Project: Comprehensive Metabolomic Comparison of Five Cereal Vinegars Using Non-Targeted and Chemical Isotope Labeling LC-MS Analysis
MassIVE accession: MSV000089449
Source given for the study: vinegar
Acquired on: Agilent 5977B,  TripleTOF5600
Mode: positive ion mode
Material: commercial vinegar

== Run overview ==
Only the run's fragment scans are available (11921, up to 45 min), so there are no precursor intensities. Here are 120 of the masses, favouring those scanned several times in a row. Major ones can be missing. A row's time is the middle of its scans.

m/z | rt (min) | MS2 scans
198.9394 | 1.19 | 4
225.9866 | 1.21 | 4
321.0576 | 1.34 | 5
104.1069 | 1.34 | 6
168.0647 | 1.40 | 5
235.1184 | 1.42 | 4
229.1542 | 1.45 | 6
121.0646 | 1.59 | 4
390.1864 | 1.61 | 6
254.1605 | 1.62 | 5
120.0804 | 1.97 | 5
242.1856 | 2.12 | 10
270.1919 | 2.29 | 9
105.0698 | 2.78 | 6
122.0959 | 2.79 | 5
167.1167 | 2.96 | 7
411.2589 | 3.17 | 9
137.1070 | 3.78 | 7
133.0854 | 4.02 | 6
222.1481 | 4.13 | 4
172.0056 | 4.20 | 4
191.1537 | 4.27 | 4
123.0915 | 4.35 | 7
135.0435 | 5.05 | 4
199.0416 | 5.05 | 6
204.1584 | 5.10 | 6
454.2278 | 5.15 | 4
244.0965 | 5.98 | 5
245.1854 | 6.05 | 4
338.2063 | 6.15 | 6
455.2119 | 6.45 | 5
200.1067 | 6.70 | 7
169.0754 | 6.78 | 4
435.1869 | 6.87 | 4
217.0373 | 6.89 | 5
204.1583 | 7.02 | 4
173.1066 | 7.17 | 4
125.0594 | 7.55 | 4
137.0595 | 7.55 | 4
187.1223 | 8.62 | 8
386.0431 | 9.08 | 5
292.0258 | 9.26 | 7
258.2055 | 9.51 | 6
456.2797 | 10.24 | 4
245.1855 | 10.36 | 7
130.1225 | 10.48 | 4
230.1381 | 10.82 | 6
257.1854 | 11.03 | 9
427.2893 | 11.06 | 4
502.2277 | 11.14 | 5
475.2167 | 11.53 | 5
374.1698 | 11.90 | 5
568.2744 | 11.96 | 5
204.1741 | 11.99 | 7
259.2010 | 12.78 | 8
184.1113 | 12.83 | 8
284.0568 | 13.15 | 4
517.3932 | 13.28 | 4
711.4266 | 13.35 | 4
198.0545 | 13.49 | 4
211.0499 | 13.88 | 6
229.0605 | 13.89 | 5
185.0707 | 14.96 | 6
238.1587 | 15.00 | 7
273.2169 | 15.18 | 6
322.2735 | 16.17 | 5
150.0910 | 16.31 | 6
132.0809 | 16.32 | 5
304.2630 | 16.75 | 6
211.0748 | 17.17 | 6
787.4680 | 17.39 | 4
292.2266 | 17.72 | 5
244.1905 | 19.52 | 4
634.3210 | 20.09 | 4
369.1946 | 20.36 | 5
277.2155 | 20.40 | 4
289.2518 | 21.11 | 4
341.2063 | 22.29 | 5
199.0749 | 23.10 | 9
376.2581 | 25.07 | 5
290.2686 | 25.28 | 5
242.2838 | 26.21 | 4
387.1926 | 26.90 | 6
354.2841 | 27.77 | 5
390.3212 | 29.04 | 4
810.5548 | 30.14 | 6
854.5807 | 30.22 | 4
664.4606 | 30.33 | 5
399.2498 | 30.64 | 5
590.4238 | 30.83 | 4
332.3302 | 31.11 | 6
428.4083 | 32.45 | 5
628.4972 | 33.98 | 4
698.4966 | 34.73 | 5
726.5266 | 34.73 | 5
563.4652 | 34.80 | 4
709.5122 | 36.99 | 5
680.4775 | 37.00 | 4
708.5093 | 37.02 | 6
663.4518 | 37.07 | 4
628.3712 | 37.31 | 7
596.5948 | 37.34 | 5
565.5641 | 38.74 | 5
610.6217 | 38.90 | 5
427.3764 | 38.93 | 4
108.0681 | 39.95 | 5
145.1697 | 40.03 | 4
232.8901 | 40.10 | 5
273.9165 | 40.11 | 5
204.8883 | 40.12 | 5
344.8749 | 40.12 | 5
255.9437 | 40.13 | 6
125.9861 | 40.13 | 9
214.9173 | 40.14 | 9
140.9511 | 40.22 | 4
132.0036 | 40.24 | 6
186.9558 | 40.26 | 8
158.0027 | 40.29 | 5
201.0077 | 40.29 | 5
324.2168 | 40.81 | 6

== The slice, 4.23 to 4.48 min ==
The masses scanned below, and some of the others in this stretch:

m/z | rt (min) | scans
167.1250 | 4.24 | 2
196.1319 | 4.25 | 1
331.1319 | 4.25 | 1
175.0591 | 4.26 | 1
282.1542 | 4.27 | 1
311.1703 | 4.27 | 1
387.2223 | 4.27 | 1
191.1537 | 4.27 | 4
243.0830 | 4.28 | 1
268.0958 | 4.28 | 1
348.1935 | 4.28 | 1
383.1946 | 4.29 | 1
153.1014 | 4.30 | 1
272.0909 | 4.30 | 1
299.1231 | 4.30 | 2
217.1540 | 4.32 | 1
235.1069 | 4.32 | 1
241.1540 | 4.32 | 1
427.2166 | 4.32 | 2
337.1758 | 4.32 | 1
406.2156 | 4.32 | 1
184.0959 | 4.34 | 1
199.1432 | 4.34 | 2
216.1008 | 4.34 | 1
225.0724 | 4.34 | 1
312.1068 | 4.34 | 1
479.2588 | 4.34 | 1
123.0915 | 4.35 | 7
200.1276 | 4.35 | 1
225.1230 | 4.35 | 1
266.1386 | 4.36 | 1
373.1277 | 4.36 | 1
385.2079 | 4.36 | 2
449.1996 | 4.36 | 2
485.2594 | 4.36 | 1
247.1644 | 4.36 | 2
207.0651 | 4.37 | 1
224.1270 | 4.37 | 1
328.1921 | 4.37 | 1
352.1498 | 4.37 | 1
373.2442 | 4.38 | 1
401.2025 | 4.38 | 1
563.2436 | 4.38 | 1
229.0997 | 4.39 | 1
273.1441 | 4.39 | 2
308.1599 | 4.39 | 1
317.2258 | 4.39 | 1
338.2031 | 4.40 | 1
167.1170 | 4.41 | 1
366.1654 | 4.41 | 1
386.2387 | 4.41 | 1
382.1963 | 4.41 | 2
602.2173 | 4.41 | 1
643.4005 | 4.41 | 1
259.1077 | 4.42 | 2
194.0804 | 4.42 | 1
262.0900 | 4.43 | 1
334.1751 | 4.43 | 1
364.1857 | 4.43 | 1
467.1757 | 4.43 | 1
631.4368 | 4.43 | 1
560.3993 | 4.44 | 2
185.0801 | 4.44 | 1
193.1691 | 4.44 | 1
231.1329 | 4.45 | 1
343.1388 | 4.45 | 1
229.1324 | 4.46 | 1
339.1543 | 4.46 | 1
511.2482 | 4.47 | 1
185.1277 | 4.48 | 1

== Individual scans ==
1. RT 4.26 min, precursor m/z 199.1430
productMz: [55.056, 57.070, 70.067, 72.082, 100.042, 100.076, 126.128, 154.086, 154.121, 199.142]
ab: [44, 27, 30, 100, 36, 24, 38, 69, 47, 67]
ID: Precursor loses CH3NO to 154.121, C2H7N to 154.086. By mass alone: 126.128 C8H16N+, 100.076 C5H10NO+, 57.070 C4H9+.

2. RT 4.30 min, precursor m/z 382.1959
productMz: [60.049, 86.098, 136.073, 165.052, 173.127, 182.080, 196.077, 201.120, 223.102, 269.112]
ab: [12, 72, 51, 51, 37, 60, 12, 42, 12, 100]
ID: C18H28N3O6+; most likely C18H27N3O6 as [M+H]+. No structure assigned. Likely class: Polypeptides. This scan alone may not settle the call.
Peak assignments:
- 165.052 C7H7N3O2+•
- 196.077 C13H10NO+
- 269.112 C12H17N2O5+
Candidates for C18H27N3O6 [M+H]+, with the chance of each:
- Ser-Leu-Tyr, CC(C)CC(NC(=O)C(N)CO)C(=O)NC(Cc1ccc(O)cc1)C(=O)O: 0.24
- Ser-Ile-Tyr, CCC(C)C(NC(=O)C(N)CO)C(=O)NC(Cc1ccc(O)cc1)C(=O)O: 0.10
- something else: 0.66

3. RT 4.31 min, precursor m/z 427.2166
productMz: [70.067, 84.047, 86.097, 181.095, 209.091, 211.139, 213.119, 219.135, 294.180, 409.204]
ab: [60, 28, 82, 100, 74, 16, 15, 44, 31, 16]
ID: C19H31N4O7+; most likely C19H30N4O7 as [M+H]+. No structure assigned. Likely class: Polypeptides.
Peak assignments:
- 86.097 C5H12N+
- 209.091 C10H13N2O3+
- 211.139 C6H19N4O4+
- 213.119 C5H17N4O5+
- 219.135 C9H19N2O4+
- 294.180 C15H24N3O3+

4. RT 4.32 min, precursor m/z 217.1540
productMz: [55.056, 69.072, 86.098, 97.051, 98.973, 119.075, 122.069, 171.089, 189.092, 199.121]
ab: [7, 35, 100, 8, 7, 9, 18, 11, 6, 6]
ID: C10H21N2O3+; most likely C10H20N2O3 as [M+H]+. No structure assigned. Likely class: Carboxylic acids and derivatives.
Peak assignments:
- 86.098 C5H12N+

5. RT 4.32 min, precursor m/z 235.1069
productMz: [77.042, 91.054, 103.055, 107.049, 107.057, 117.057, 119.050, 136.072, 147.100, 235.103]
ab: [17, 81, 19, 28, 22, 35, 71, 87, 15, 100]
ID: By mass alone: 103.055 C8H7+, 91.054 C7H7+. Possible markers: 91.054 (benzyl or tropylium).

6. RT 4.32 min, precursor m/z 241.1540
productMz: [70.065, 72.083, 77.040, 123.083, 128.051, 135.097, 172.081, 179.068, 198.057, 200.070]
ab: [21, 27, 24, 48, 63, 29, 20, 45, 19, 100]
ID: Ion formula probably C12H21N2O3+. This ion alone may not settle the call. Some main peaks are unassigned, so the spectrum may be mixed.

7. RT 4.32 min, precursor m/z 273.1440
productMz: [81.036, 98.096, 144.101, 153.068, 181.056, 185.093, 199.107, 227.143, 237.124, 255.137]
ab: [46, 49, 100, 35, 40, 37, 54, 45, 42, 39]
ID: Precursor loses 2 H2O to 237.124. By mass alone: 98.096 C6H12N+.

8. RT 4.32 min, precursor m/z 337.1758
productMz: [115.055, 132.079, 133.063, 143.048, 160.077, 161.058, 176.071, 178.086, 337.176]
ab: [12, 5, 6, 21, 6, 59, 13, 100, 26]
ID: C17H25N2O5+; most likely C17H24N2O5 as [M+H]+. No structure assigned. Likely class: Carboxylic acids and derivatives.
Peak assignments:
- 115.055 C9H7+
- 176.071 C10H10NO2+
- 178.086 C10H12NO2+
- 337.176 C17H25N2O5+ (precursor)
Candidates for C17H24N2O5 [M+H]+, with the chance of each:
- CCC(C)C(NC(=O)C1Cc2cc(O)c(O)cc2C(C)N1)C(=O)O (in silico): 0.07
- CC(C)CC(NC(=O)C1Cc2cc(O)c(O)cc2C(C)N1)C(=O)O (in silico): 0.03
- something else: 0.90

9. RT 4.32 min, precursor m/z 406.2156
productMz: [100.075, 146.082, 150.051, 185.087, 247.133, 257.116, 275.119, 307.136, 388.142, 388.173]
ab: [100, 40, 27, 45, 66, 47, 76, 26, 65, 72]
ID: By mass alone: 146.082 C6H12NO3+.

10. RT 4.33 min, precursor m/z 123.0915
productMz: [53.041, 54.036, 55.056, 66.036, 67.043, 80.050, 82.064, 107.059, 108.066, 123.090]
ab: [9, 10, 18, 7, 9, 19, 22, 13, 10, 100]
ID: By mass alone: 80.050 C5H6N+.

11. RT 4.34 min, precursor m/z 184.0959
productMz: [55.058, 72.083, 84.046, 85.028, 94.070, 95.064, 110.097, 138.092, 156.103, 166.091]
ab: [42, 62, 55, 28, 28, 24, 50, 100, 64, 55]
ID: Ion formula probably C9H14NO3+. The call may need more than this one scan. Some main peaks are unassigned, so the spectrum may be mixed.

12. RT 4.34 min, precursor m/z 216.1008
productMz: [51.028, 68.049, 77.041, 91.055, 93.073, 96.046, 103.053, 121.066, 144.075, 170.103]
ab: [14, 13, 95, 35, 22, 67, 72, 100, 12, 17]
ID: Ion formula probably C13H14NO2+. The call may need more than this one scan.

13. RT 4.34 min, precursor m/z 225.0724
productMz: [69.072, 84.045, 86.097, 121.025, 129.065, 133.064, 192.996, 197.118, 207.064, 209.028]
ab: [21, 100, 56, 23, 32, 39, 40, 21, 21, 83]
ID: Precursor loses H2O to 207.064.

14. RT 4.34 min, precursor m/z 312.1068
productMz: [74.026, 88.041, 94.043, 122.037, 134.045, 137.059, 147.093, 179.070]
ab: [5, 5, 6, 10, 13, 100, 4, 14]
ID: C14H18NO7+; most likely C14H17NO7 as [M+H]+. No structure assigned. Likely class: Carboxylic acids and derivatives.
Peak assignments:
- 134.045 C4H8NO4+
- 137.059 C8H9O2+
- 179.070 C10H11O3+
Candidates for C14H17NO7 [M+H]+, with the chance of each:
- COc1cc(CCC(=O)NC(CC(=O)O)C(=O)O)ccc1O (in silico): 0.17
- something else: 0.83

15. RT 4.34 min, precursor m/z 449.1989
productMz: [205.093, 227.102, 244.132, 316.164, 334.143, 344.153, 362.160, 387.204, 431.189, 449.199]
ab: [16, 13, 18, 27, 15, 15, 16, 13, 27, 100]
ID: Comes out with scan 3, and together they fit one molecule, C19H30N4O7, as [M+H]+ there and [M+Na]+ here. The ion is then C19H30N4NaO7+.
Peak assignments:
- 205.093 C6H13N4O4+
- 431.189 C19H28N4NaO6+ (loss of H2O)
- 449.199 C19H30N4NaO7+ (precursor)

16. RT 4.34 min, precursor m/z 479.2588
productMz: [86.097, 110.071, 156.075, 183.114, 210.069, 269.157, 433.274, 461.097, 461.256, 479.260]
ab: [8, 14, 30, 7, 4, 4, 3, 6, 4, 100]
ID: Ion formula probably C22H35N6O6+.
Peak assignments:
- 86.097 C5H12N+
- 110.071 C5H8N3+
- 183.114 C9H15N2O2+
- 210.069 C14H10O2+•
- 269.157 C7H21N6O5+
- 479.260 C22H35N6O6+ (precursor)
Candidates for C22H34N6O6 [M+H]+, with the chance of each:
- CCC(C)C(NC(=O)C(NC(=O)C1CCC(=O)N1)C(C)C)C(=O)NC(Cc1cnc[nH]1)C(=O)O (in silico): 0.11
- something else: 0.89

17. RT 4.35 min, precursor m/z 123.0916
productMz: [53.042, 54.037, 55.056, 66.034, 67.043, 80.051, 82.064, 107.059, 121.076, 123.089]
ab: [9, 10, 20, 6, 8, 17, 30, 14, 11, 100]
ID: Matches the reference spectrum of 2,3,5-Trimethylpyrazine. Formula C7H10N2, ion [M+H]+, structure Cc1cnc(C)c(C)n1. (Diazines).
Peak assignments:
- 66.034 C4H4N+ (loss of C3H7N)
- 82.064 C5H8N+ (loss of C2H3N)
- 107.059 C6H7N2+ (loss of CH4)

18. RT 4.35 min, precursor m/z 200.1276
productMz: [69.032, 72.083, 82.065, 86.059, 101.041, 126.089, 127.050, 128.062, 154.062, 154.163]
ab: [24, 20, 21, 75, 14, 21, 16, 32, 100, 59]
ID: Ion formula probably C10H18NO3+.

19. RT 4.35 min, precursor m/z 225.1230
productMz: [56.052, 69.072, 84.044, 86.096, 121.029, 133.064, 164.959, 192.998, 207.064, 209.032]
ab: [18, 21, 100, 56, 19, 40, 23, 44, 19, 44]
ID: C11H17N2O3+; most likely C11H16N2O3 as [M+H]+. No structure assigned.
Peak assignments:
- 84.044 C4H6NO+
- 86.096 C5H12N+
- 121.029 C7H5O2+
- 133.064 C9H9O+ (loss of C2H8N2O2)

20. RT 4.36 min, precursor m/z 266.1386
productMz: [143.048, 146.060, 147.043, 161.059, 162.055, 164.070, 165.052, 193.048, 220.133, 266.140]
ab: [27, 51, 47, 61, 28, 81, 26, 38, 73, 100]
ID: The ion is C14H20NO4+.
Peak assignments:
- 143.048 C10H7O+
- 146.060 C9H8NO+
- 147.043 C9H7O2+
- 161.059 C10H9O2+
- 162.055 C9H8NO2+
- 164.070 C9H10NO2+
- 220.133 C13H18NO2+ (loss of CH2O2)
- 266.140 C14H20NO4+ (precursor)

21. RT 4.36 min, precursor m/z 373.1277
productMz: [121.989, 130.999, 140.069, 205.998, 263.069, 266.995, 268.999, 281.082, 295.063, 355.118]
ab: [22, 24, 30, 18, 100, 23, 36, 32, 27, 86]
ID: Precursor loses H2O to 355.118.

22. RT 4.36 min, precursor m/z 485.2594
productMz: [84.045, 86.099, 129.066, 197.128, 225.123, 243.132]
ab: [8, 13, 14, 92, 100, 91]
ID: Ion formula probably C22H37N4O8+.
Peak assignments:
- 84.045 C4H6NO+
- 129.066 C5H9N2O2+
- 197.128 C10H17N2O2+
- 225.123 C11H17N2O3+

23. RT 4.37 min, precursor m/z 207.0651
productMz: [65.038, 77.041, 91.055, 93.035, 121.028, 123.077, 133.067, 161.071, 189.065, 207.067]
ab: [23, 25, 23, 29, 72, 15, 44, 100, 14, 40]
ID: Ion formula probably C11H11O4+.

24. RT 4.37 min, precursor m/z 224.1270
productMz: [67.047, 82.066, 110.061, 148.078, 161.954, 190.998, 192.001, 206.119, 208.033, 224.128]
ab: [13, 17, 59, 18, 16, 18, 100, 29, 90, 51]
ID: Ion formula probably C12H18NO3+. Some main peaks are unassigned, so the spectrum may be mixed.

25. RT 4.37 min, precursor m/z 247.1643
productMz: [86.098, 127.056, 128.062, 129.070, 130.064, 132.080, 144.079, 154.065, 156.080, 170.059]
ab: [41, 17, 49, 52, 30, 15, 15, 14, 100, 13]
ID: C11H23N2O4+; most likely C11H22N2O4 as [M+H]+. No structure assigned. Some main peaks are unassigned, so the spectrum may be mixed.

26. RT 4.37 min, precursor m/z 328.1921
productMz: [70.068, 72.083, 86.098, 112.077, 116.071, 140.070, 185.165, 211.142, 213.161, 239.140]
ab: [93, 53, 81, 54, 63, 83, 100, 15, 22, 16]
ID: By mass alone: 116.071 C5H10NO2+, 112.077 C6H10NO+.

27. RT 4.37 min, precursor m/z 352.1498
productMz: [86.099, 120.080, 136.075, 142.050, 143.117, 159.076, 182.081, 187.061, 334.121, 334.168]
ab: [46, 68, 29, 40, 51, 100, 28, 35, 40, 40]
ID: By mass alone: 159.076 C6H11N2O3+, 142.050 C6H8NO3+.

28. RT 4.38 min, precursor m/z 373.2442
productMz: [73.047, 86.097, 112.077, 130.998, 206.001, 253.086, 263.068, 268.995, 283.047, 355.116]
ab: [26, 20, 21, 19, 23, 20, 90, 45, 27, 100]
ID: By mass alone: 112.077 C6H10NO+, 86.097 C5H12N+. Possible markers: 86.097 (leucine or isoleucine immonium).

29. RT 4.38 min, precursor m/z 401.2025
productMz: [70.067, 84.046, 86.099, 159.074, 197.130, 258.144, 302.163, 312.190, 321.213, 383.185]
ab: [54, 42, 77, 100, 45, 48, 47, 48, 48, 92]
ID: Not annotated.

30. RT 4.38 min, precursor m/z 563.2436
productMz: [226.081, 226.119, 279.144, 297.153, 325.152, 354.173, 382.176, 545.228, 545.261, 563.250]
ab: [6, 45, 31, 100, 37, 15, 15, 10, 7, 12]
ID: Ion formula probably C25H35N6O9+.
Peak assignments:
- 226.119 C10H16N3O3+
- 382.176 C21H24N3O4+
- 563.250 C25H35N6O9+ (precursor)

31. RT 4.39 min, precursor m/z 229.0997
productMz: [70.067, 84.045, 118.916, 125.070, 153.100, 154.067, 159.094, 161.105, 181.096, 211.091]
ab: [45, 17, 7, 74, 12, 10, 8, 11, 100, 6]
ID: Ion formula probably C10H17N2O2S+. The call may need more than this one scan.

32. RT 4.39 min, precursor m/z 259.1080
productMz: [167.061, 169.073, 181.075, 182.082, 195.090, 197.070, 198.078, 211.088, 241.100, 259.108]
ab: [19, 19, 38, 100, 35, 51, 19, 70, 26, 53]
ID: C14H15N2O3+; most likely C14H14N2O3 as [M+H]+. No structure assigned.
Peak assignments:
- 167.061 C11H7N2+ (loss of C3H8O3)
- 169.073 C8H11NO3+•
- 181.075 C9H11NO3+•
- 182.082 C9H12NO3+ (loss of C5H3N)
- 195.090 C10H13NO3+•
- 197.070 C12H9N2O+ (loss of C2H6O2)
- 198.078 C12H10N2O+•
- 211.088 C13H11N2O+ (loss of CH4O2)
- 259.108 C14H15N2O3+ (precursor)
Candidates for C14H14N2O3 [M+H]+, with the chance of each:
- OCC(O)C(O)c1nccc2c1[nH]c1ccccc12 (in silico): 0.16
- OC(O)C(O)Cc1nccc2c1[nH]c1ccccc12 (in silico): 0.03
- something else: 0.81

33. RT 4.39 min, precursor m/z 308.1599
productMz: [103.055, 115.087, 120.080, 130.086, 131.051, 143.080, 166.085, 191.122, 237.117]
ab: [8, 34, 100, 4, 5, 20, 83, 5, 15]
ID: C15H22N3O4+; most likely C15H21N3O4 as [M+H]+. No structure assigned. This scan alone may not settle the call.
Peak assignments:
- 103.055 C8H7+
- 115.087 C5H11N2O+
- 120.080 C8H10N+
- 130.086 C6H12NO2+

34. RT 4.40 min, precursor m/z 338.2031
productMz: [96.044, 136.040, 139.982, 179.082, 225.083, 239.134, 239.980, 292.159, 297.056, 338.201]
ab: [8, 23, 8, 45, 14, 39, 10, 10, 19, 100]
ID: Not annotated.

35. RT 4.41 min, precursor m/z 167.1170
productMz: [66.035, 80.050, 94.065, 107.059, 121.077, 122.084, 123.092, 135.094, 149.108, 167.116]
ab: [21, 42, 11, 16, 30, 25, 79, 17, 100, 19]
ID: C9H15N2O+; most likely C9H14N2O as [M+H]+. No structure assigned. Likely class: Diazines.
Peak assignments:
- 66.035 C4H4N+
- 80.050 C5H6N+ (loss of C4H9NO)
- 94.065 C6H8N+ (loss of C3H7NO)
- 121.077 C7H9N2+ (loss of C2H6O)
- 122.084 C7H10N2+•
- 123.092 C7H11N2+ (loss of C2H4O)
- 149.108 C9H13N2+ (loss of H2O)
- 167.116 C9H15N2O+ (precursor)

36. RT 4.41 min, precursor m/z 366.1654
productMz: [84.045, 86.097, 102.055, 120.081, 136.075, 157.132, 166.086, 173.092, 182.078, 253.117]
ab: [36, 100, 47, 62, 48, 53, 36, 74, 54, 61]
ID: C17H24N3O6+; most likely C17H23N3O6 as [M+H]+. No structure assigned.
Peak assignments:
- 84.045 C4H6NO+
- 86.097 C5H12N+
- 102.055 C4H8NO2+
- 120.081 C8H10N+
- 136.075 C8H10NO+
- 166.086 C9H12NO2+
- 173.092 C7H13N2O3+
- 182.078 C4H12N3O5+
- 253.117 C12H17N2O4+
Candidates for C17H23N3O6 [M+H]+, with the chance of each:
- Glu-Ala-Phe, CC(NC(=O)C(N)CCC(=O)O)C(=O)NC(Cc1ccccc1)C(=O)O: 0.48
- Ala-Glu-Phe, CC(N)C(=O)NC(CCC(=O)O)C(=O)NC(Cc1ccccc1)C(=O)O: 0.05
- something else: 0.47

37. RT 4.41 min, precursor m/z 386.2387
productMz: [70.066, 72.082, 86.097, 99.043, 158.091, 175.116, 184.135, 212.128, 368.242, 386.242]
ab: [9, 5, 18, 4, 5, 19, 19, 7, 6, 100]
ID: By mass alone: 86.097 C5H12N+, 72.082 C4H10N+, 70.066 C4H8N+. Possible markers: 86.097 (leucine or isoleucine immonium), 70.066 (proline immonium).

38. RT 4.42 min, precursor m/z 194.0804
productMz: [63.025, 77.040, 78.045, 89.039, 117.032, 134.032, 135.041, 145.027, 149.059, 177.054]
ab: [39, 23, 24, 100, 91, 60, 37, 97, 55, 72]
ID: Ion formula probably C10H12NO3+. The call may need more than this one scan. Some main peaks are unassigned, so the spectrum may be mixed.

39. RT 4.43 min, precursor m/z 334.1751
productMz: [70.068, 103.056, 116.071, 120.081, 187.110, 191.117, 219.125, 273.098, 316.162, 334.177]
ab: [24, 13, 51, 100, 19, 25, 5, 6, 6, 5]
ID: Tentatively Phe-Ala-Pro, CC(NC(=O)C(N)Cc1ccccc1)C(=O)N1CCCC1C(=O)O or a related isomer (C17H23N3O4, [M+H]+). Likely class: Polypeptides.
Peak assignments:
- 116.071 C5H10NO2+
- 120.081 C8H10N+
- 187.110 C11H13N3+•
- 191.117 C11H15N2O+
- 334.177 C17H24N3O4+ (precursor)

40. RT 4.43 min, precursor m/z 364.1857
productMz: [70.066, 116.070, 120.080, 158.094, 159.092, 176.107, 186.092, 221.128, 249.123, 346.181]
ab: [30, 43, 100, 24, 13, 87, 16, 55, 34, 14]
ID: [M+H]+ of C18H25N3O5; probably Phe-Thr-Pro, CC(O)C(NC(=O)C(N)Cc1ccccc1)C(=O)N1CCCC1C(=O)O or a near isomer. Likely class: Carboxylic acids and derivatives.
Peak assignments:
- 116.070 C5H10NO2+
- 120.080 C8H10N+
- 159.092 C10H11N2+
- 176.107 C11H14NO+
- 186.092 C12H12NO+
- 221.128 C12H17N2O2+
- 249.123 C13H17N2O3+

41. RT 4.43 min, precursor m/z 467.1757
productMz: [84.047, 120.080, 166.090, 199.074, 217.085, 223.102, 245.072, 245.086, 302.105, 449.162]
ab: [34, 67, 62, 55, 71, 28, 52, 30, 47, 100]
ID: By mass alone: 120.080 C8H10N+. Possible markers: 120.080 (phenylalanine immonium).

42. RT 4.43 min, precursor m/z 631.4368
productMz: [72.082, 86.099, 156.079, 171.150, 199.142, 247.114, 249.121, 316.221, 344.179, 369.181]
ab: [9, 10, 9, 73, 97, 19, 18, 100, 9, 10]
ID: Ion formula probably C30H59N6O8+. This ion alone may not settle the call.
Peak assignments:
- 171.150 C9H19N2O+
- 247.114 C7H15N6O4+
- 344.179 C10H26N5O8+

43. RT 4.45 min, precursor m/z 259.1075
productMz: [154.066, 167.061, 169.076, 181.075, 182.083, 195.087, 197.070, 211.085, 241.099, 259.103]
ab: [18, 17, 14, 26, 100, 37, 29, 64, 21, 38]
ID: C14H15N2O3+; most likely C14H14N2O3 as [M+H]+. No structure assigned.
Peak assignments:
- 154.066 C11H8N+
- 167.061 C11H7N2+ (loss of C3H8O3)
- 169.076 C11H9N2+ (loss of C3H6O3)
- 181.075 C12H9N2+ (loss of C2H6O3)
- 182.083 C12H10N2+•
- 211.085 C13H11N2O+ (loss of CH4O2)
- 241.099 C14H13N2O2+ (loss of H2O)
Candidates for C14H14N2O3 [M+H]+, with the chance of each:
- OCC(O)C(O)c1nccc2c1[nH]c1ccccc12 (in silico): 0.16
- OC(O)C(O)Cc1nccc2c1[nH]c1ccccc12 (in silico): 0.03
- something else: 0.81

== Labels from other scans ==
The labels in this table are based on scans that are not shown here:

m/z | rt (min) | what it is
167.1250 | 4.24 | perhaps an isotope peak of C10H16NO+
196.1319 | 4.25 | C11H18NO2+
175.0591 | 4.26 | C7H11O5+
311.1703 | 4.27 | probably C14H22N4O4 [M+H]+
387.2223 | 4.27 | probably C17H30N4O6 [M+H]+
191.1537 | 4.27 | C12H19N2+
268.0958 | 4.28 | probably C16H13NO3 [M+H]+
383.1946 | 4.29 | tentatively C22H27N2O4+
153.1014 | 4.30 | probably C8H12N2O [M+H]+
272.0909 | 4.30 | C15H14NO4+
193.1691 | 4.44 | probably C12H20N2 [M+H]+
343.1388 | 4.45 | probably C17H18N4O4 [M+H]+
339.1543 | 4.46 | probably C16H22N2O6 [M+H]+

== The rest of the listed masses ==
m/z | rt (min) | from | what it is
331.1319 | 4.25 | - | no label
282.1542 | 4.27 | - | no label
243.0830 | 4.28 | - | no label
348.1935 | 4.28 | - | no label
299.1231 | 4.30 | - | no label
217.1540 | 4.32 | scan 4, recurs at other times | probably C10H20N2O3 [M+H]+ (perhaps background, or a peak's tail)
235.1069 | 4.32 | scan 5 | no label
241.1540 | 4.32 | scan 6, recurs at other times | tentatively C12H21N2O3+ (the spectrum may be mixed) (perhaps background, or a peak's tail)
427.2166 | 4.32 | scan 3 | probably C19H30N4O7 [M+H]+
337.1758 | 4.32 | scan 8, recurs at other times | probably C17H24N2O5 [M+H]+ (perhaps background, or a peak's tail)
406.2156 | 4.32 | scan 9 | no label
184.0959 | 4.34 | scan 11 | tentatively C9H14NO3+ (the spectrum may be mixed)
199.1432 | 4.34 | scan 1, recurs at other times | no label (perhaps background, or a peak's tail)
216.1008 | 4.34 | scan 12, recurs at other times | tentatively C13H14NO2+ (perhaps background, or a peak's tail)
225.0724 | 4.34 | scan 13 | no label
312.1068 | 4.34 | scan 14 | probably C14H17NO7 [M+H]+
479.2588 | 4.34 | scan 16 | tentatively C22H35N6O6+
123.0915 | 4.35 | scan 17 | putatively 2,3,5-Trimethylpyrazine, C7H10N2 [M+H]+
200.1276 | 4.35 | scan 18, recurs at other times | tentatively C10H18NO3+ (perhaps background, or a peak's tail)
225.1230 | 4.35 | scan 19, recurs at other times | probably C11H16N2O3 [M+H]+ (perhaps background, or a peak's tail)
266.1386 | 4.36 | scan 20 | C14H20NO4+
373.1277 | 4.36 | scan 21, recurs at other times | no label (perhaps background, or a peak's tail)
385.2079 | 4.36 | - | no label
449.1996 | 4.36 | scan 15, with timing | probably [M+Na]+ of the molecule that gives 427.2166 (C19H30N4O7)
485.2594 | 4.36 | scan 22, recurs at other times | tentatively C22H37N4O8+ (perhaps background, or a peak's tail)
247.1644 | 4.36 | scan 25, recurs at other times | probably C11H22N2O4 [M+H]+ (the spectrum may be mixed) (perhaps background, or a peak's tail)
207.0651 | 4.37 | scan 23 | tentatively C11H11O4+
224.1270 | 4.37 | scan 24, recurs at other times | tentatively C12H18NO3+ (the spectrum may be mixed) (perhaps background, or a peak's tail)
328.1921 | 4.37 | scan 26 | no label
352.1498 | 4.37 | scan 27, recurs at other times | no label (perhaps background, or a peak's tail)
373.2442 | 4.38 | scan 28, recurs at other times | no label (perhaps background, or a peak's tail)
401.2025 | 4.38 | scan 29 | no label
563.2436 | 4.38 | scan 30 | tentatively C25H35N6O9+
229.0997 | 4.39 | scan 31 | tentatively C10H17N2O2S+
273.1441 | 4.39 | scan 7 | no label
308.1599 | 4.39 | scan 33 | probably C15H21N3O4 [M+H]+
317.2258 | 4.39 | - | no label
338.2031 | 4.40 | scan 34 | no label
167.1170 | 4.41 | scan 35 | probably C9H14N2O [M+H]+
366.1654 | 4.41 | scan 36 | probably C17H23N3O6 [M+H]+
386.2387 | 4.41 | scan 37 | no label
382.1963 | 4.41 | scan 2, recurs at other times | probably C18H27N3O6 [M+H]+ (perhaps background, or a peak's tail)
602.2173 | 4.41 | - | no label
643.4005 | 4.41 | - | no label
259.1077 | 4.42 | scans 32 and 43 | probably C14H14N2O3 [M+H]+
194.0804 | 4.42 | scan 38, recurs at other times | tentatively C10H12NO3+ (the spectrum may be mixed) (perhaps background, or a peak's tail)
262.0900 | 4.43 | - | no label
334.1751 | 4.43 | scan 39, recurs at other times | tentatively Phe-Ala-Pro or an isomer, C17H23N3O4 [M+H]+ (perhaps background, or a peak's tail)
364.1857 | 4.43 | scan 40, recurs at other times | likely Phe-Thr-Pro or an isomer, C18H25N3O5 [M+H]+ (perhaps background, or a peak's tail)
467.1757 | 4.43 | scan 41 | no label
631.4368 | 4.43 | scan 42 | tentatively C30H59N6O8+
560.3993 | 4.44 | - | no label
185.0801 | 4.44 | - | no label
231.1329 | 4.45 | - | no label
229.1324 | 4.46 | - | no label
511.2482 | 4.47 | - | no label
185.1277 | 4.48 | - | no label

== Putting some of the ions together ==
- At 4.32 min, 2 masses probably come from one molecule, C19H30N4O7: 427.2166 [M+H]+ and 449.1996 [M+Na]+.